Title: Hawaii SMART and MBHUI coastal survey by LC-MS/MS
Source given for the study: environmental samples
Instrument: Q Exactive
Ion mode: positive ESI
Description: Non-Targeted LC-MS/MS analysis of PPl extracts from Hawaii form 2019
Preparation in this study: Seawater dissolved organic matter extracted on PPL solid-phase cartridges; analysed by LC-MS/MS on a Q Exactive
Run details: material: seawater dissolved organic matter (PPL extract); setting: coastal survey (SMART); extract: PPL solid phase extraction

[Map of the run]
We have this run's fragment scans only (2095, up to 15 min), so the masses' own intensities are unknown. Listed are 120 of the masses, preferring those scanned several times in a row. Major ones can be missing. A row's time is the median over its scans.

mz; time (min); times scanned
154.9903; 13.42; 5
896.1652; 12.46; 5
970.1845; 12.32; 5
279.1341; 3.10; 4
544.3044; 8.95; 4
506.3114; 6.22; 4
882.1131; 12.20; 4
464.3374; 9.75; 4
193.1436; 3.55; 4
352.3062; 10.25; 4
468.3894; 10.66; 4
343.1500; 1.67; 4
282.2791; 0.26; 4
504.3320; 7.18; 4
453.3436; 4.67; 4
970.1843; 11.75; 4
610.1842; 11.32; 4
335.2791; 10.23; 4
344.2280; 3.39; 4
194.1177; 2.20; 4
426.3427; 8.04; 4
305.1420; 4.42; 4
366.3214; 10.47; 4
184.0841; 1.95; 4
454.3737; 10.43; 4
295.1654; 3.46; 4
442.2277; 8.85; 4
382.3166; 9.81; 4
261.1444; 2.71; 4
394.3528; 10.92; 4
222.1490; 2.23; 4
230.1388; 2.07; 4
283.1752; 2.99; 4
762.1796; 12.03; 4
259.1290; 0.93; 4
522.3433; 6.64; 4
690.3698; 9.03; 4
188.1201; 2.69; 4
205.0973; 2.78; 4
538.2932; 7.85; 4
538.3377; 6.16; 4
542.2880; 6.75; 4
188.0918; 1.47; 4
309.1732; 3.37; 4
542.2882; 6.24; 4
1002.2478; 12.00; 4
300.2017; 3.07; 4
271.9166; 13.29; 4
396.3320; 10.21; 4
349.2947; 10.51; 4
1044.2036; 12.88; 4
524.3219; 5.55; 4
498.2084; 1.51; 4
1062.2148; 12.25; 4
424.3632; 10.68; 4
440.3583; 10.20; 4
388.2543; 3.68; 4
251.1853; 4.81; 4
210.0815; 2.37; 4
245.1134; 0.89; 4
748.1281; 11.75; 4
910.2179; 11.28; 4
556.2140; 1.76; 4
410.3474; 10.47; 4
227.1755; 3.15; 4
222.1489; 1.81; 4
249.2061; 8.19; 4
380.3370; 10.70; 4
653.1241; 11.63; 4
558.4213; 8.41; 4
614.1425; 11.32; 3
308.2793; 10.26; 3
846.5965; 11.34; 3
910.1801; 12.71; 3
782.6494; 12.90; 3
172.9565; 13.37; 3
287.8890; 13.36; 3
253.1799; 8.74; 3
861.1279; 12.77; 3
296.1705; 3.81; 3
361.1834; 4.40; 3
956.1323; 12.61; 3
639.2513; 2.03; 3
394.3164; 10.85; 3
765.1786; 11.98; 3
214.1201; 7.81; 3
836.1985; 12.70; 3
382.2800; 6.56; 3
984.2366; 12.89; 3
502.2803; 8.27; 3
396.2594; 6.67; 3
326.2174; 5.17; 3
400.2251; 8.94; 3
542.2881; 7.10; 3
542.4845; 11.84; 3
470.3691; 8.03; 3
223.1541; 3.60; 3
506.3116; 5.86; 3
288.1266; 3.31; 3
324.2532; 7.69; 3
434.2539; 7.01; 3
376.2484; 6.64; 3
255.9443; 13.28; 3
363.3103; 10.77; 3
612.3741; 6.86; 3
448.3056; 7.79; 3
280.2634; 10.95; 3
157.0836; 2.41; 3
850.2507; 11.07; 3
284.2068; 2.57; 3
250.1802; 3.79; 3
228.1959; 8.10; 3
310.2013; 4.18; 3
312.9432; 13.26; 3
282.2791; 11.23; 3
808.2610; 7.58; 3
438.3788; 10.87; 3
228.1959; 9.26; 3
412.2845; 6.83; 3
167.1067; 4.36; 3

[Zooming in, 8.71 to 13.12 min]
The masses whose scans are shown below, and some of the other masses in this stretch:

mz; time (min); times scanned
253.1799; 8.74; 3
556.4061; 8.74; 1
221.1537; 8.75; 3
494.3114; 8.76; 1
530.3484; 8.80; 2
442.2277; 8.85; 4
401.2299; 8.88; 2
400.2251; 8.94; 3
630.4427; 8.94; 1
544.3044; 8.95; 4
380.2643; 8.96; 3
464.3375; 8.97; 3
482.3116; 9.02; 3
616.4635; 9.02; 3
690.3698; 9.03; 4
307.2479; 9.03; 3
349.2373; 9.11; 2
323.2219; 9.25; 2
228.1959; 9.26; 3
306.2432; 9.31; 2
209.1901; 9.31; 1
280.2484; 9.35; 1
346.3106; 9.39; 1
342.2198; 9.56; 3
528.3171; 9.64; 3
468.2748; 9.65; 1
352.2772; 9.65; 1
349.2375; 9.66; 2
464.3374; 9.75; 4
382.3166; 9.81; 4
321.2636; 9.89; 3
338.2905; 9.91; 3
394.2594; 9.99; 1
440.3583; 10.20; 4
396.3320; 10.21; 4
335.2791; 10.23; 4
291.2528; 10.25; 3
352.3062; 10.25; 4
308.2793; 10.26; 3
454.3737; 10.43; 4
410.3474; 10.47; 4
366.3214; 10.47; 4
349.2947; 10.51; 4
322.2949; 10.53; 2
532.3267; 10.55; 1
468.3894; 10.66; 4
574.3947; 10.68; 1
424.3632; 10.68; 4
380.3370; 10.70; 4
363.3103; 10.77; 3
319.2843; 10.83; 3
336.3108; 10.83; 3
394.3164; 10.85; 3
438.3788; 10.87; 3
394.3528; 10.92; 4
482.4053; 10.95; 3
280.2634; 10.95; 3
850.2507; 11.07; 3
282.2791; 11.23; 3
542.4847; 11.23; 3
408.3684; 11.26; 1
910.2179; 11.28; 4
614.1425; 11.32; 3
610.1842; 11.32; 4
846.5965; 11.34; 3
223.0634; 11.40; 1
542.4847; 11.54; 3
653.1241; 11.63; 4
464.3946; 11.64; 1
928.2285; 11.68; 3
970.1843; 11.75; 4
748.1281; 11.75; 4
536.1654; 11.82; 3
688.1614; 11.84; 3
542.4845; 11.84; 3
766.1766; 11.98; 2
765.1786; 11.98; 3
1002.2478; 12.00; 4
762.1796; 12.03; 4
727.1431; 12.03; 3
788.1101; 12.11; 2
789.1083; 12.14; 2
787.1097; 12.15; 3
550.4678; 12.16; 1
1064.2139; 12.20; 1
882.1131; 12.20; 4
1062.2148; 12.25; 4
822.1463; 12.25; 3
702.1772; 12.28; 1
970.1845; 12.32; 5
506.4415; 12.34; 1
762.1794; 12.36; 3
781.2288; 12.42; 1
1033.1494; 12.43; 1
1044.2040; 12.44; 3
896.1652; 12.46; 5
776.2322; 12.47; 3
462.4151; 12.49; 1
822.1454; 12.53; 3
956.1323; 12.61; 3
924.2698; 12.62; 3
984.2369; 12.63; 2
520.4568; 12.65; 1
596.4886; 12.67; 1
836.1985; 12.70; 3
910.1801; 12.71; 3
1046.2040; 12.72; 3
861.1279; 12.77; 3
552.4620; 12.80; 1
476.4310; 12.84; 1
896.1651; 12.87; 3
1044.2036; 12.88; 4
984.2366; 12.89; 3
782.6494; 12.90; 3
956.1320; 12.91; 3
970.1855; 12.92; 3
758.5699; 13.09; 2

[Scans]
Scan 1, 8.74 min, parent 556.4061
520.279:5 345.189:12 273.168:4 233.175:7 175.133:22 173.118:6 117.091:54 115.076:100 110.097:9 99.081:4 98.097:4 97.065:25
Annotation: C27H58NO10+; most likely C27H54O10 as [M+NH4]+. No structure assigned.
Assigned peaks:
97.065 C6H9O+
99.081 C6H11O+
115.076 C6H11O2+
117.091 C6H13O2+
173.118 C9H17O3+
175.133 C9H19O3+
233.175 C12H25O4+

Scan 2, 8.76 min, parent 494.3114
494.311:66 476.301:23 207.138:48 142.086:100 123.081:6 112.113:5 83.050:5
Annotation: Composition C27H44NO7+; not identified further.
Assigned peaks:
83.050 C5H7O+
112.113 C7H14N+
123.081 C8H11O+
142.086 C7H12NO2+
207.138 C13H19O2+
476.301 C27H42NO6+ (loss of H2O)
494.311 precursor

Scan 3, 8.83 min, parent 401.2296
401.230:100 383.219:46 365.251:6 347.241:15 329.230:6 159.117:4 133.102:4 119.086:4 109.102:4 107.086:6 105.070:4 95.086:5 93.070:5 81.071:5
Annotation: C22H34NaO5+; most likely C22H34O5 as [M+Na]+. No structure assigned.
Assigned peaks:
81.071 C6H9+
93.070 C7H9+
95.086 C7H11+
105.070 C8H9+
107.086 C8H11+
109.102 C8H13+
119.086 C9H11+
133.102 C10H13+
159.117 C12H15+
383.219 C22H32NaO4+ (loss of H2O)
401.230 precursor

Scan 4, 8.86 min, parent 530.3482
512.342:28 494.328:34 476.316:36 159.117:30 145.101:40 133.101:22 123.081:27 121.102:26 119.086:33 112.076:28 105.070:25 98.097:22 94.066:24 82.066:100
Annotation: Composition C31H48NO6+; not identified further.
Assigned peaks:
82.066 C5H8N+
94.066 C6H8N+
98.097 C6H12N+
105.070 C8H9+
112.076 C6H10NO+
119.086 C9H11+
121.102 C9H13+
123.081 C8H11O+
133.101 C10H13+
145.101 C11H13+
159.117 C12H15+
476.316 C31H42NO3+ (loss of 3 H2O)
494.328 C31H44NO4+ (loss of 2 H2O)

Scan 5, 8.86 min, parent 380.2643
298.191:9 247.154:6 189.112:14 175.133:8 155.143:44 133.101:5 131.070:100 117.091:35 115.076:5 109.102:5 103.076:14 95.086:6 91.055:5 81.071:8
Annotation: C18H38NO7+; most likely C18H34O7 as [M+NH4]+. No structure assigned.
Assigned peaks:
81.071 C6H9+
91.055 C7H7+
95.086 C7H11+
103.076 C5H11O2+
109.102 C8H13+
115.076 C6H11O2+
117.091 C6H13O2+
131.070 C6H11O3+
133.101 C10H13+
155.143 C10H19O+
175.133 C9H19O3+
189.112 C9H17O4+
247.154 C12H23O5+

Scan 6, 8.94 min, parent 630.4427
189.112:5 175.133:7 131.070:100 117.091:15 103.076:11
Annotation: C30H64NO12+; most likely C30H60O12 as [M+NH4]+. No structure assigned.
Assigned peaks:
103.076 C5H11O2+
117.091 C6H13O2+
131.070 C6H11O3+
175.133 C9H19O3+
189.112 C9H17O4+
Chance of each structure for C30H60O12 [M+NH4]+:
CC(O)COC(C)COC(C)COC(C)COC(C)COC(C)COC(C)COC(C)COC(C)COC(C)C(=O)O (in silico), p=0.09
CC(O)COC(C)COC(C)COC(C)COC(C)COC(C)COC(C)COC(C)COC(C)COCCC(=O)O, p=0.06
not listed, p=0.85

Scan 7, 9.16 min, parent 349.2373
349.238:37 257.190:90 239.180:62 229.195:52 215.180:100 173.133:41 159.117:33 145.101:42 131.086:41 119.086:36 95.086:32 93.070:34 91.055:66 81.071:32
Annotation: Composition C21H33O4+; not identified further.
Assigned peaks:
81.071 C6H9+
91.055 C7H7+
93.070 C7H9+
95.086 C7H11+
119.086 C9H11+
131.086 C10H11+
145.101 C11H13+
159.117 C12H15+
173.133 C13H17+
215.180 C16H23+
229.195 C17H25+
239.180 C18H23+
257.190 C18H25O+ (loss of C3H8O3)
349.238 precursor

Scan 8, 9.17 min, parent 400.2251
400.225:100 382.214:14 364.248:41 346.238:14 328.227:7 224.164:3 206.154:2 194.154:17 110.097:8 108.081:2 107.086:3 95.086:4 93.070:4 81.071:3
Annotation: Losses from the precursor: HCl to 364.248. Fragments with one fitting formula: 110.097 C7H12N+, 108.081 C7H10N+, 107.086 C8H11+, 95.086 C7H11+, 93.070 C7H9+. Formula: undetermined. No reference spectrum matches.

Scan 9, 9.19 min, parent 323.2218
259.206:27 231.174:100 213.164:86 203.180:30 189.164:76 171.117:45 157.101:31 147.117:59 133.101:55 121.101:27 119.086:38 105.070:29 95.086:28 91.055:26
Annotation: Composition C19H31O4+; not identified further.
Assigned peaks:
91.055 C7H7+
95.086 C7H11+
105.070 C8H9+
119.086 C9H11+
121.101 C9H13+
133.101 C10H13+
147.117 C11H15+
157.101 C12H13+
171.117 C13H15+
189.164 C14H21+
203.180 C15H23+
213.164 C16H21+
231.174 C16H23O+ (loss of C3H8O3)
259.206 C18H27O+ (loss of CH2O2 + H2O)

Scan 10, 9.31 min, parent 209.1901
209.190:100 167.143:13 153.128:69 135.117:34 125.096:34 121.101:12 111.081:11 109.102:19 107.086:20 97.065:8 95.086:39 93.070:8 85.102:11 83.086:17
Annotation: Composition C14H25O+; not identified further.
Assigned peaks:
83.086 C6H11+
85.102 C6H13+
93.070 C7H9+
95.086 C7H11+
97.065 C6H9O+
107.086 C8H11+
109.102 C8H13+
111.081 C7H11O+ (loss of C7H14)
121.101 C9H13+ (loss of C5H12O)
125.096 C8H13O+ (loss of C6H12)
135.117 C10H15+ (loss of C4H10O)
153.128 C10H17O+ (loss of C4H8)
167.143 C11H19O+ (loss of C3H6)
209.190 precursor

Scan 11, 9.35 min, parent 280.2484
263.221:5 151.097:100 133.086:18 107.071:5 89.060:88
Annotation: C14H34NO4+; most likely C14H30O4 as [M+NH4]+. No structure assigned. Class: Organooxygen compounds.
Assigned peaks:
107.071 C4H11O3+
151.097 C6H15O4+
263.221 C14H31O4+ (loss of NH3)
Chance of each structure for C14H30O4 [M+NH4]+:
2-[2-(2-octoxyethoxy)ethoxy]ethanol, CCCCCCCCOCCOCCOCCO, p=0.43
not listed, p=0.57

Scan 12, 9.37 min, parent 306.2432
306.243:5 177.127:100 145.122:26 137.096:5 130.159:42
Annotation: Composition C19H32NO2+; not identified further.
Assigned peaks:
130.159 C8H20N+
137.096 C9H13O+
145.122 C8H17O2+
177.127 C12H17O+
306.243 precursor

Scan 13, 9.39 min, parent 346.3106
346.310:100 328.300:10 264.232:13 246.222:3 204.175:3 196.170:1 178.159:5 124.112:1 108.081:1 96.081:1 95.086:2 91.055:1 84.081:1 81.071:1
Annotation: Composition C23H40NO+; not identified further.
Assigned peaks:
81.071 C6H9+
84.081 C5H10N+
91.055 C7H7+
95.086 C7H11+
96.081 C6H10N+
108.081 C7H10N+
124.112 C8H14N+
178.159 C12H20N+
196.170 C12H22NO+
204.175 C14H22N+
246.222 C17H28N+
264.232 C17H30NO+ (loss of C6H10)
328.300 C23H38N+ (loss of H2O)
346.310 precursor

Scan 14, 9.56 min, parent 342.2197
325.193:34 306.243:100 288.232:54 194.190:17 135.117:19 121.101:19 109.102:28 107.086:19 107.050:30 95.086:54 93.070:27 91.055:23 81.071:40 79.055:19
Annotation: Tentative composition C19H33ClNO2+.
Assigned peaks:
79.055 C6H7+
81.071 C6H9+
91.055 C7H7+
93.070 C7H9+
95.086 C7H11+
107.050 C7H7O+
107.086 C8H11+
109.102 C8H13+
121.101 C9H13+
135.117 C10H15+
194.190 C13H24N+
288.232 C19H30NO+
306.243 C19H32NO2+ (loss of HCl)
325.193 C19H30ClO2+ (loss of NH3)

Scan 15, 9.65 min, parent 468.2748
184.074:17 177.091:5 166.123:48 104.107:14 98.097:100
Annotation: Formula candidates: C28H38NO5+, score 0.88. Assuming C28H38NO5+: fragment formulas: 177.091 C11H13O2+, 166.123 C10H16NO+, 104.107 C5H14NO+, 98.097 C6H12N+. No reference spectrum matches.

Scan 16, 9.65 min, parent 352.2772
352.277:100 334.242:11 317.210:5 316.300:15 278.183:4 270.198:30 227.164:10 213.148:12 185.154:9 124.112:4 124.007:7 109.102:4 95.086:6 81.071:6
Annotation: Losses from the precursor: HCl to 316.300. Fragments with one fitting formula: 124.112 C8H14N+, 109.102 C8H13+, 95.086 C7H11+, 81.071 C6H9+. Formula: undetermined. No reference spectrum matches.

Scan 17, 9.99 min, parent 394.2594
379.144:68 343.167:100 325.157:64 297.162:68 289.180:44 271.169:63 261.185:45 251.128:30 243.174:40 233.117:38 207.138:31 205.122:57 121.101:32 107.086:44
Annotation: Tentative composition C22H36NO5+.
Assigned peaks:
107.086 C8H11+
121.101 C9H13+
205.122 C13H17O2+
207.138 C13H19O2+
233.117 C14H17O3+
243.174 C17H23O+
251.128 C14H19O4+
261.185 C17H25O2+
289.180 C18H25O3+

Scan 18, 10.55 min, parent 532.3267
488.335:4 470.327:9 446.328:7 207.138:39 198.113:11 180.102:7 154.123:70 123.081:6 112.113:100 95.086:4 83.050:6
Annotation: Formula candidates: C30H46NO7+, score 0.80. Assuming C30H46NO7+: peaks explained: 470.327 C29H44NO4+, 446.328 C27H44NO4+, 207.138 C13H19O2+, 198.113 C10H16NO3+, 180.102 C10H14NO2+, 154.123 C9H16NO+, 123.081 C8H11O+, 112.113 C7H14N+, 95.086 C7H11+, 83.050 C5H7O+. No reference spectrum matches.

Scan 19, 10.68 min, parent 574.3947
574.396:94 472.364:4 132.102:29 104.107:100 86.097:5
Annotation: Formula candidates: C30H56NO9+, score 0.75. Assuming C30H56NO9+: assigned ions: 472.364 C26H50NO6+, 132.102 C6H14NO2+, 104.107 C5H14NO+, 86.097 C5H12N+. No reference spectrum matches.

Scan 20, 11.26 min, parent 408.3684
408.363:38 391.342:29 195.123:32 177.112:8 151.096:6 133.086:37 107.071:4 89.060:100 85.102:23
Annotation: [M+NH4]+ of C22H46O5; a weak lead is 2-[2-[2-(2-tetradecoxyethoxy)ethoxy]ethoxy]ethanol, CCCCCCCCCCCCCCOCCOCCOCCOCCO or something close to it. Class: Organooxygen compounds.
Assigned peaks:
85.102 C6H13+
107.071 C4H11O3+
151.096 C6H15O4+
195.123 C8H19O5+
391.342 C22H47O5+ (loss of NH3)

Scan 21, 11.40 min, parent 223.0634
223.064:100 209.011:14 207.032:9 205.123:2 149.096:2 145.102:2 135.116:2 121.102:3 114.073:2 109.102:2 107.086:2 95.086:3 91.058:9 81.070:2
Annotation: Fragments with one fitting formula: 107.086 C8H11+, 95.086 C7H11+, 81.070 C6H9+. Formula: undetermined. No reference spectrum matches.

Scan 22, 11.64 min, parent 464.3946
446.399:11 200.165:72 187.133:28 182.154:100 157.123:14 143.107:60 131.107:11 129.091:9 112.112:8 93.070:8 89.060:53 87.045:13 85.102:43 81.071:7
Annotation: Tentative composition C25H54NO6+.
Assigned peaks:
81.071 C6H9+
85.102 C6H13+
87.045 C4H7O2+
93.070 C7H9+
112.112 C7H14N+
129.091 C7H13O2+
131.107 C7H15O2+
143.107 C8H15O2+
157.123 C9H17O2+
182.154 C11H20NO+
187.133 C10H19O3+
200.165 C11H22NO2+

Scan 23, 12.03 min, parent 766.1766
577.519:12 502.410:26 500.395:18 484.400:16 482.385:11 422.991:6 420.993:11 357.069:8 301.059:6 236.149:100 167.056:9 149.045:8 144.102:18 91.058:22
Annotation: Fragments with one fitting formula: 149.045 C5H9O5+, 144.102 C7H14NO2+. Formula: undetermined. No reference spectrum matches.

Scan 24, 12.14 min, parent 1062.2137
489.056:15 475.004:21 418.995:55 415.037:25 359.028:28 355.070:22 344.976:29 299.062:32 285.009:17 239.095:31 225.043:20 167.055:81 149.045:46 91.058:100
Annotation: Likely siloxane background ion.

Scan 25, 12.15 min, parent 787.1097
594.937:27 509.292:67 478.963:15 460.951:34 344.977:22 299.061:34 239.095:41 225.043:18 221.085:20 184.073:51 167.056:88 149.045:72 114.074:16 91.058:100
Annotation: Likely siloxane background ion.

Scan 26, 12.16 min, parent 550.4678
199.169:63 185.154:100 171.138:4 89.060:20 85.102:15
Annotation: C30H64NO7+; most likely C30H60O7 as [M+NH4]+. No structure assigned. Class: Fatty Acyls.
Assigned peaks:
85.102 C6H13+
171.138 C10H19O2+
185.154 C11H21O2+
199.169 C12H23O2+
Chance of each structure for C30H60O7 [M+NH4]+:
CCCCCCCCCCOCCOCCOCCOCCOCCOC(=O)CCCCCCCCC, p=0.13
CCCCCCCCCCCOCCOCCOCCOCCOCCOC(=O)CCCCCCCC (in silico), p=0.09
not listed, p=0.78

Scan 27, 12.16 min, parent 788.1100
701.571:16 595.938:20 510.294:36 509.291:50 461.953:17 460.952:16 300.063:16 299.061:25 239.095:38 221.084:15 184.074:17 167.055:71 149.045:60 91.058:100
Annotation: Fragments with one fitting formula: 149.045 C5H9O5+. Formula: undetermined. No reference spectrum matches.

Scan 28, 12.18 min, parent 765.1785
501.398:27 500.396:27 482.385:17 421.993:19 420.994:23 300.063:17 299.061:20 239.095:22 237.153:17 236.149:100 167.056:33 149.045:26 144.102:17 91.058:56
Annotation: Fragments with one fitting formula: 149.045 C5H9O5+, 144.102 C7H14NO2+. Formula: undetermined. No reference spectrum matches.

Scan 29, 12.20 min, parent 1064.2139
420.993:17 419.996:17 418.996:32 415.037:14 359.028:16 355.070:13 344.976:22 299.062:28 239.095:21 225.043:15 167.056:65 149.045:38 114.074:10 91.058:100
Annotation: Likely siloxane background ion.

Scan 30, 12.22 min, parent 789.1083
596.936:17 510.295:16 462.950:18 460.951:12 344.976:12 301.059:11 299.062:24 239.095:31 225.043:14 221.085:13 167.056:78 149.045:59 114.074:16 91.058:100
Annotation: Fragments with one fitting formula: 149.045 C5H9O5+. Formula: undetermined. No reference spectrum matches.

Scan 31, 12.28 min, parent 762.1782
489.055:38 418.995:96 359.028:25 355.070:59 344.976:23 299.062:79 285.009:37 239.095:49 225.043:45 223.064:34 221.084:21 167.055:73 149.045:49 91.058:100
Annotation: Fragments with one fitting formula: 149.045 C5H9O5+. Formula: undetermined. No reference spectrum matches.

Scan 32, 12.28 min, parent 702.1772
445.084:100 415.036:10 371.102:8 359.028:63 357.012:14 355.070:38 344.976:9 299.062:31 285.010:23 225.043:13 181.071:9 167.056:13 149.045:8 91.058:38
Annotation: Likely siloxane background ion.

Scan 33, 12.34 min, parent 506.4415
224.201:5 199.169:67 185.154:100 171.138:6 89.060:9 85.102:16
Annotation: C28H60NO6+; most likely C28H56O6 as [M+NH4]+. No structure assigned.
Assigned peaks:
85.102 C6H13+
171.138 C10H19O2+
185.154 C11H21O2+
199.169 C12H23O2+
224.201 C14H26NO+
Chance of each structure for C28H56O6 [M+NH4]+:
CCCCCCCCCCCOCCOCCOCCOCCOC(=O)CCCCCCCC (in silico), p=0.19
not listed, p=0.81

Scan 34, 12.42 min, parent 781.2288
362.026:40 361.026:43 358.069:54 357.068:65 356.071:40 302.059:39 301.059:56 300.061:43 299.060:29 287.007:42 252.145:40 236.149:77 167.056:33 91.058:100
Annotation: Formula: undetermined. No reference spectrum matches.

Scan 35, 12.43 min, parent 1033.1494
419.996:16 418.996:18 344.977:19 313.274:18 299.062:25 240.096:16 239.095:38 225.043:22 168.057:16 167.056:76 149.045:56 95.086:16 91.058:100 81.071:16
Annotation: Fragments with one fitting formula: 149.045 C5H9O5+, 95.086 C7H11+, 81.071 C6H9+. Formula: undetermined. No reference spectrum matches.

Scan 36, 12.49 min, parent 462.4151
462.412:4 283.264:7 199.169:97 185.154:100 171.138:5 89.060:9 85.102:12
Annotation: C26H56NO5+; most likely C26H52O5 as [M+NH4]+. No structure assigned. Class: Fatty Acyls.
Assigned peaks:
85.102 C6H13+
171.138 C10H19O2+
185.154 C11H21O2+
199.169 C12H23O2+
462.412 precursor
Chance of each structure for C26H52O5 [M+NH4]+:
CCCCCCCCCCCOCCOCCOCCOC(=O)CCCCCCCC (in silico), p=0.20
not listed, p=0.80

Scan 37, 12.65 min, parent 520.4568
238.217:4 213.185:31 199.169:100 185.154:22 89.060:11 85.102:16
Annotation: Formula candidates: C29H62NO6+, score 0.75. Top candidate: [M+NH4]+ of C29H58O6. Assuming C29H62NO6+: assigned product ions: 238.217 C15H28NO+, 213.185 C13H25O2+, 199.169 C12H23O2+, 185.154 C11H21O2+, 85.102 C6H13+. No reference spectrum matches.

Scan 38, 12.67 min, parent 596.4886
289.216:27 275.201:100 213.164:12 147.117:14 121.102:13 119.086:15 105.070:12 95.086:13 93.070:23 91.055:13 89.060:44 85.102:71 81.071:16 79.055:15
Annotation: C35H66NO6+; most likely C35H62O6 as [M+NH4]+. No structure assigned.
Assigned peaks:
79.055 C6H7+
81.071 C6H9+
85.102 C6H13+
91.055 C7H7+
93.070 C7H9+
95.086 C7H11+
105.070 C8H9+
119.086 C9H11+
121.102 C9H13+
147.117 C11H15+
213.164 C16H21+
275.201 C18H27O2+
289.216 C19H29O2+

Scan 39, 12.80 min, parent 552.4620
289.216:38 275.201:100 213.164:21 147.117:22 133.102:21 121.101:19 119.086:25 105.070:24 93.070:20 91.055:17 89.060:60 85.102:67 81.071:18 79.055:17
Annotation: C33H62NO5+; most likely C33H58O5 as [M+NH4]+. No structure assigned.
Assigned peaks:
79.055 C6H7+
81.071 C6H9+
85.102 C6H13+
91.055 C7H7+
93.070 C7H9+
105.070 C8H9+
119.086 C9H11+
121.101 C9H13+
133.102 C10H13+
147.117 C11H15+
213.164 C16H21+
275.201 C18H27O2+
289.216 C19H29O2+

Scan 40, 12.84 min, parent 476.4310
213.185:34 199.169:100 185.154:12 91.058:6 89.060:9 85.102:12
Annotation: Formula only (level 4): C27H54O5, [M+NH4]+.
Assigned peaks:
85.102 C6H13+
185.154 C11H21O2+
199.169 C12H23O2+
213.185 C13H25O2+

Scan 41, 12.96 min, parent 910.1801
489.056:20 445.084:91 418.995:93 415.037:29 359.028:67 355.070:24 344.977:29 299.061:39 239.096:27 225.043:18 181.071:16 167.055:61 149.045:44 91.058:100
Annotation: Fragments with one fitting formula: 149.045 C5H9O5+. Formula: undetermined. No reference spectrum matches.

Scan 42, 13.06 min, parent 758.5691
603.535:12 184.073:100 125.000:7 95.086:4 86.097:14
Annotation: PC 34:2, C42H80NO8P, [M+H]+; phosphatidylcholine by its class-specific fragments.
Assigned peaks:
86.097 C5H12N+
95.086 C7H11+
125.000 C2H6O4P+
184.073 C5H15NO4P+
603.535 C39H71O4+

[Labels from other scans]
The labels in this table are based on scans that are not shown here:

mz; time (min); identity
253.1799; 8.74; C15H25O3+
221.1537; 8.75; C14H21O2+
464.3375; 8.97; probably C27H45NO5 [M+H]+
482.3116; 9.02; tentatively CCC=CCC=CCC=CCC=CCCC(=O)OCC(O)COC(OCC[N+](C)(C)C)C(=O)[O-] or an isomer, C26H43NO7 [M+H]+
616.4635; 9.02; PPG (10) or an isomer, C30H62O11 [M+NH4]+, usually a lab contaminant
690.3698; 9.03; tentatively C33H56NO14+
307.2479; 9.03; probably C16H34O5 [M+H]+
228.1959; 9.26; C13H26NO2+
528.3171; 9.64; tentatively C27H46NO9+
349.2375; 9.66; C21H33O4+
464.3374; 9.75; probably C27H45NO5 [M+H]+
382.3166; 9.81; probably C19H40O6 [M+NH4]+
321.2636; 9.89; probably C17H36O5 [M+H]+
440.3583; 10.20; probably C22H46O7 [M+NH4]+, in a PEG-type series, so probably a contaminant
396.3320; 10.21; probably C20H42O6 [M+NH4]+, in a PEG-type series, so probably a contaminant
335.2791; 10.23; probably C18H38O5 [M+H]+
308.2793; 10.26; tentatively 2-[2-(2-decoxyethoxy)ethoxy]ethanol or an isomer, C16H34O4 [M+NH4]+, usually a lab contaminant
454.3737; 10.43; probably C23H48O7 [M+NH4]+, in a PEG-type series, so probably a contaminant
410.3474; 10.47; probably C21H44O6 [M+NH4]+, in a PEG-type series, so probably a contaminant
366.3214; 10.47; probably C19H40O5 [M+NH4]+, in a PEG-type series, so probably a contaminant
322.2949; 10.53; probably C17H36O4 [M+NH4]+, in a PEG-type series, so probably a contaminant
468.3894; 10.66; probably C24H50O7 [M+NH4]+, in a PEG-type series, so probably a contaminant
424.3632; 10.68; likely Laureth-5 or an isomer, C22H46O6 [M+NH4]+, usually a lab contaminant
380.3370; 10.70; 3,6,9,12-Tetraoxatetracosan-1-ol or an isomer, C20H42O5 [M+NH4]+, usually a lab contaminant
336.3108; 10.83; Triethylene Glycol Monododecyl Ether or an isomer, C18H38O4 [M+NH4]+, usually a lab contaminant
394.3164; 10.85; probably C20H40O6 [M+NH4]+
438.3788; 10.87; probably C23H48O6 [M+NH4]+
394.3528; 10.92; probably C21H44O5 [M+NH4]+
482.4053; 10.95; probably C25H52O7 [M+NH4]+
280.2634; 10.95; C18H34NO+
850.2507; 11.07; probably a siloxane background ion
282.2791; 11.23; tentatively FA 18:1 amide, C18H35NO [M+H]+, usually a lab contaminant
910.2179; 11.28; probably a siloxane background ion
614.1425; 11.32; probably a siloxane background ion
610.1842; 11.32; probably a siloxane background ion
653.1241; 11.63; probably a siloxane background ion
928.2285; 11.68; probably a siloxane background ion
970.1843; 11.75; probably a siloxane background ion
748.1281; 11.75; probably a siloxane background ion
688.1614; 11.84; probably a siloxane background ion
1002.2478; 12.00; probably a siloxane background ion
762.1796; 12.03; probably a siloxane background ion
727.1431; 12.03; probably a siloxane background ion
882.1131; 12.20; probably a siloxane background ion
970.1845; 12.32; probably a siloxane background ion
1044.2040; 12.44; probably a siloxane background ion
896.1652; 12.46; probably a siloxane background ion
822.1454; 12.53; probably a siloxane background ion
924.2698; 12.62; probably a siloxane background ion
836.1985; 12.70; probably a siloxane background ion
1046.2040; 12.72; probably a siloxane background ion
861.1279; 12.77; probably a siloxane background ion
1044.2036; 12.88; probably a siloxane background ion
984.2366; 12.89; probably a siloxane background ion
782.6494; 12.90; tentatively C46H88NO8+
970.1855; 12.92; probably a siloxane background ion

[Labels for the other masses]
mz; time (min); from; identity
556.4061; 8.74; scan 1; probably C27H54O10 [M+NH4]+
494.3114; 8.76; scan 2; C27H44NO7+
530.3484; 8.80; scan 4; C31H48NO6+
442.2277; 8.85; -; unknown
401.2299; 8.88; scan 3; probably C22H34O5 [M+Na]+
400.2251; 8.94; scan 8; unknown
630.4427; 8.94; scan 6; probably C30H60O12 [M+NH4]+
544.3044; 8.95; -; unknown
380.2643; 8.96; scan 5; probably C18H34O7 [M+NH4]+
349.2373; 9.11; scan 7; C21H33O4+
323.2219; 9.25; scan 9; C19H31O4+
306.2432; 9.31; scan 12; C19H32NO2+
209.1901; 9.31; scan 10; C14H25O+
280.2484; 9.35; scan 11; probably C14H30O4 [M+NH4]+
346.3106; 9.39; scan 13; C23H40NO+
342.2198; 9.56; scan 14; tentatively C19H33ClNO2+
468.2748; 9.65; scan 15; unknown
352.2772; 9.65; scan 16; unknown
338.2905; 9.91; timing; probably [M+NH4]+ of the molecule that gives 321.2636 (C17H36O5)
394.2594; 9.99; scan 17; tentatively C22H36NO5+
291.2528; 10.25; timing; probably [M+H]+ of the molecule that gives 308.2793 (tentatively 2-[2-(2-decoxyethoxy)ethoxy]ethanol or an isomer), usually a lab contaminant
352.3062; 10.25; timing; probably [M+NH4]+ of the molecule that gives 335.2791 (C18H38O5)
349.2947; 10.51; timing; probably [M+H]+ of the molecule that gives 366.3214 (C19H40O5), in a PEG-type series, so probably a contaminant
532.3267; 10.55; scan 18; unknown
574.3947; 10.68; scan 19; unknown
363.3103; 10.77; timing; probably [M+H]+ of the molecule that gives 380.3370 (3,6,9,12-Tetraoxatetracosan-1-ol or an isomer), usually a lab contaminant
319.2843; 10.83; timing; probably [M+H]+ of the molecule that gives 336.3108 (Triethylene Glycol Monododecyl Ether or an isomer), usually a lab contaminant
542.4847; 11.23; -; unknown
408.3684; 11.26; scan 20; tentatively 2-[2-[2-(2-tetradecoxyethoxy)ethoxy]ethoxy]ethanol or an isomer, C22H46O5 [M+NH4]+, usually a lab contaminant
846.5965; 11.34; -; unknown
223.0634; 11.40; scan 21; unknown
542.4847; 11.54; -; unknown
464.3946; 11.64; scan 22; tentatively C25H54NO6+
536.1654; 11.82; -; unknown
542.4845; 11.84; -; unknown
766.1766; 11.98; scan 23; unknown
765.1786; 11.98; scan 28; unknown
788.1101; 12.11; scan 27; unknown
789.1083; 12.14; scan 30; unknown
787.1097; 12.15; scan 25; probably a siloxane background ion
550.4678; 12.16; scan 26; probably C30H60O7 [M+NH4]+
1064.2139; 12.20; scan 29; probably a siloxane background ion
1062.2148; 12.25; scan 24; probably a siloxane background ion
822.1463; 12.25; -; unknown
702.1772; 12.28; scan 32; probably a siloxane background ion
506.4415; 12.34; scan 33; probably C28H56O6 [M+NH4]+
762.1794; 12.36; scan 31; unknown
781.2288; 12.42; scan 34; unknown
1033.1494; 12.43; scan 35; unknown
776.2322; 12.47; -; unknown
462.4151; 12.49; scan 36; probably C26H52O5 [M+NH4]+
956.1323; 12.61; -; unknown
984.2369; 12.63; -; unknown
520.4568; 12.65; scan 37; unknown
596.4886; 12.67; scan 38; probably C35H62O6 [M+NH4]+
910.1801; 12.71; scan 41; unknown
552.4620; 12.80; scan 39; probably C33H58O5 [M+NH4]+
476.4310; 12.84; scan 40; probably C27H54O5 [M+NH4]+
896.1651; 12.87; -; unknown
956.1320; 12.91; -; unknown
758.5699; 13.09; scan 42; PC 34:2, C42H80NO8P [M+H]+

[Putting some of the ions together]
- At 9.89 min, 2 masses probably come from one molecule, C17H36O5: 321.2636 [M+H]+ and 338.2905 [M+NH4]+.
- At 10.23 min, 2 masses probably come from one molecule, C18H38O5: 335.2791 [M+H]+ and 352.3062 [M+NH4]+.
- At 10.26 min, 2 masses probably come from one molecule, tentatively 2-[2-(2-decoxyethoxy)ethoxy]ethanol or an isomer (C16H34O4), usually a lab contaminant: 308.2793 [M+NH4]+ and 291.2528 [M+H]+.
- At 10.47 min, 2 masses probably come from one molecule, C19H40O5, in a PEG-type series, so probably a contaminant: 366.3214 [M+NH4]+ and 349.2947 [M+H]+.
- At 10.70 min, 2 masses probably come from one molecule, 3,6,9,12-Tetraoxatetracosan-1-ol or an isomer (C20H42O5), usually a lab contaminant: 380.3370 [M+NH4]+ and 363.3103 [M+H]+.
- At 10.83 min, 2 masses probably come from one molecule, Triethylene Glycol Monododecyl Ether or an isomer (C18H38O4), usually a lab contaminant: 336.3108 [M+NH4]+ and 319.2843 [M+H]+.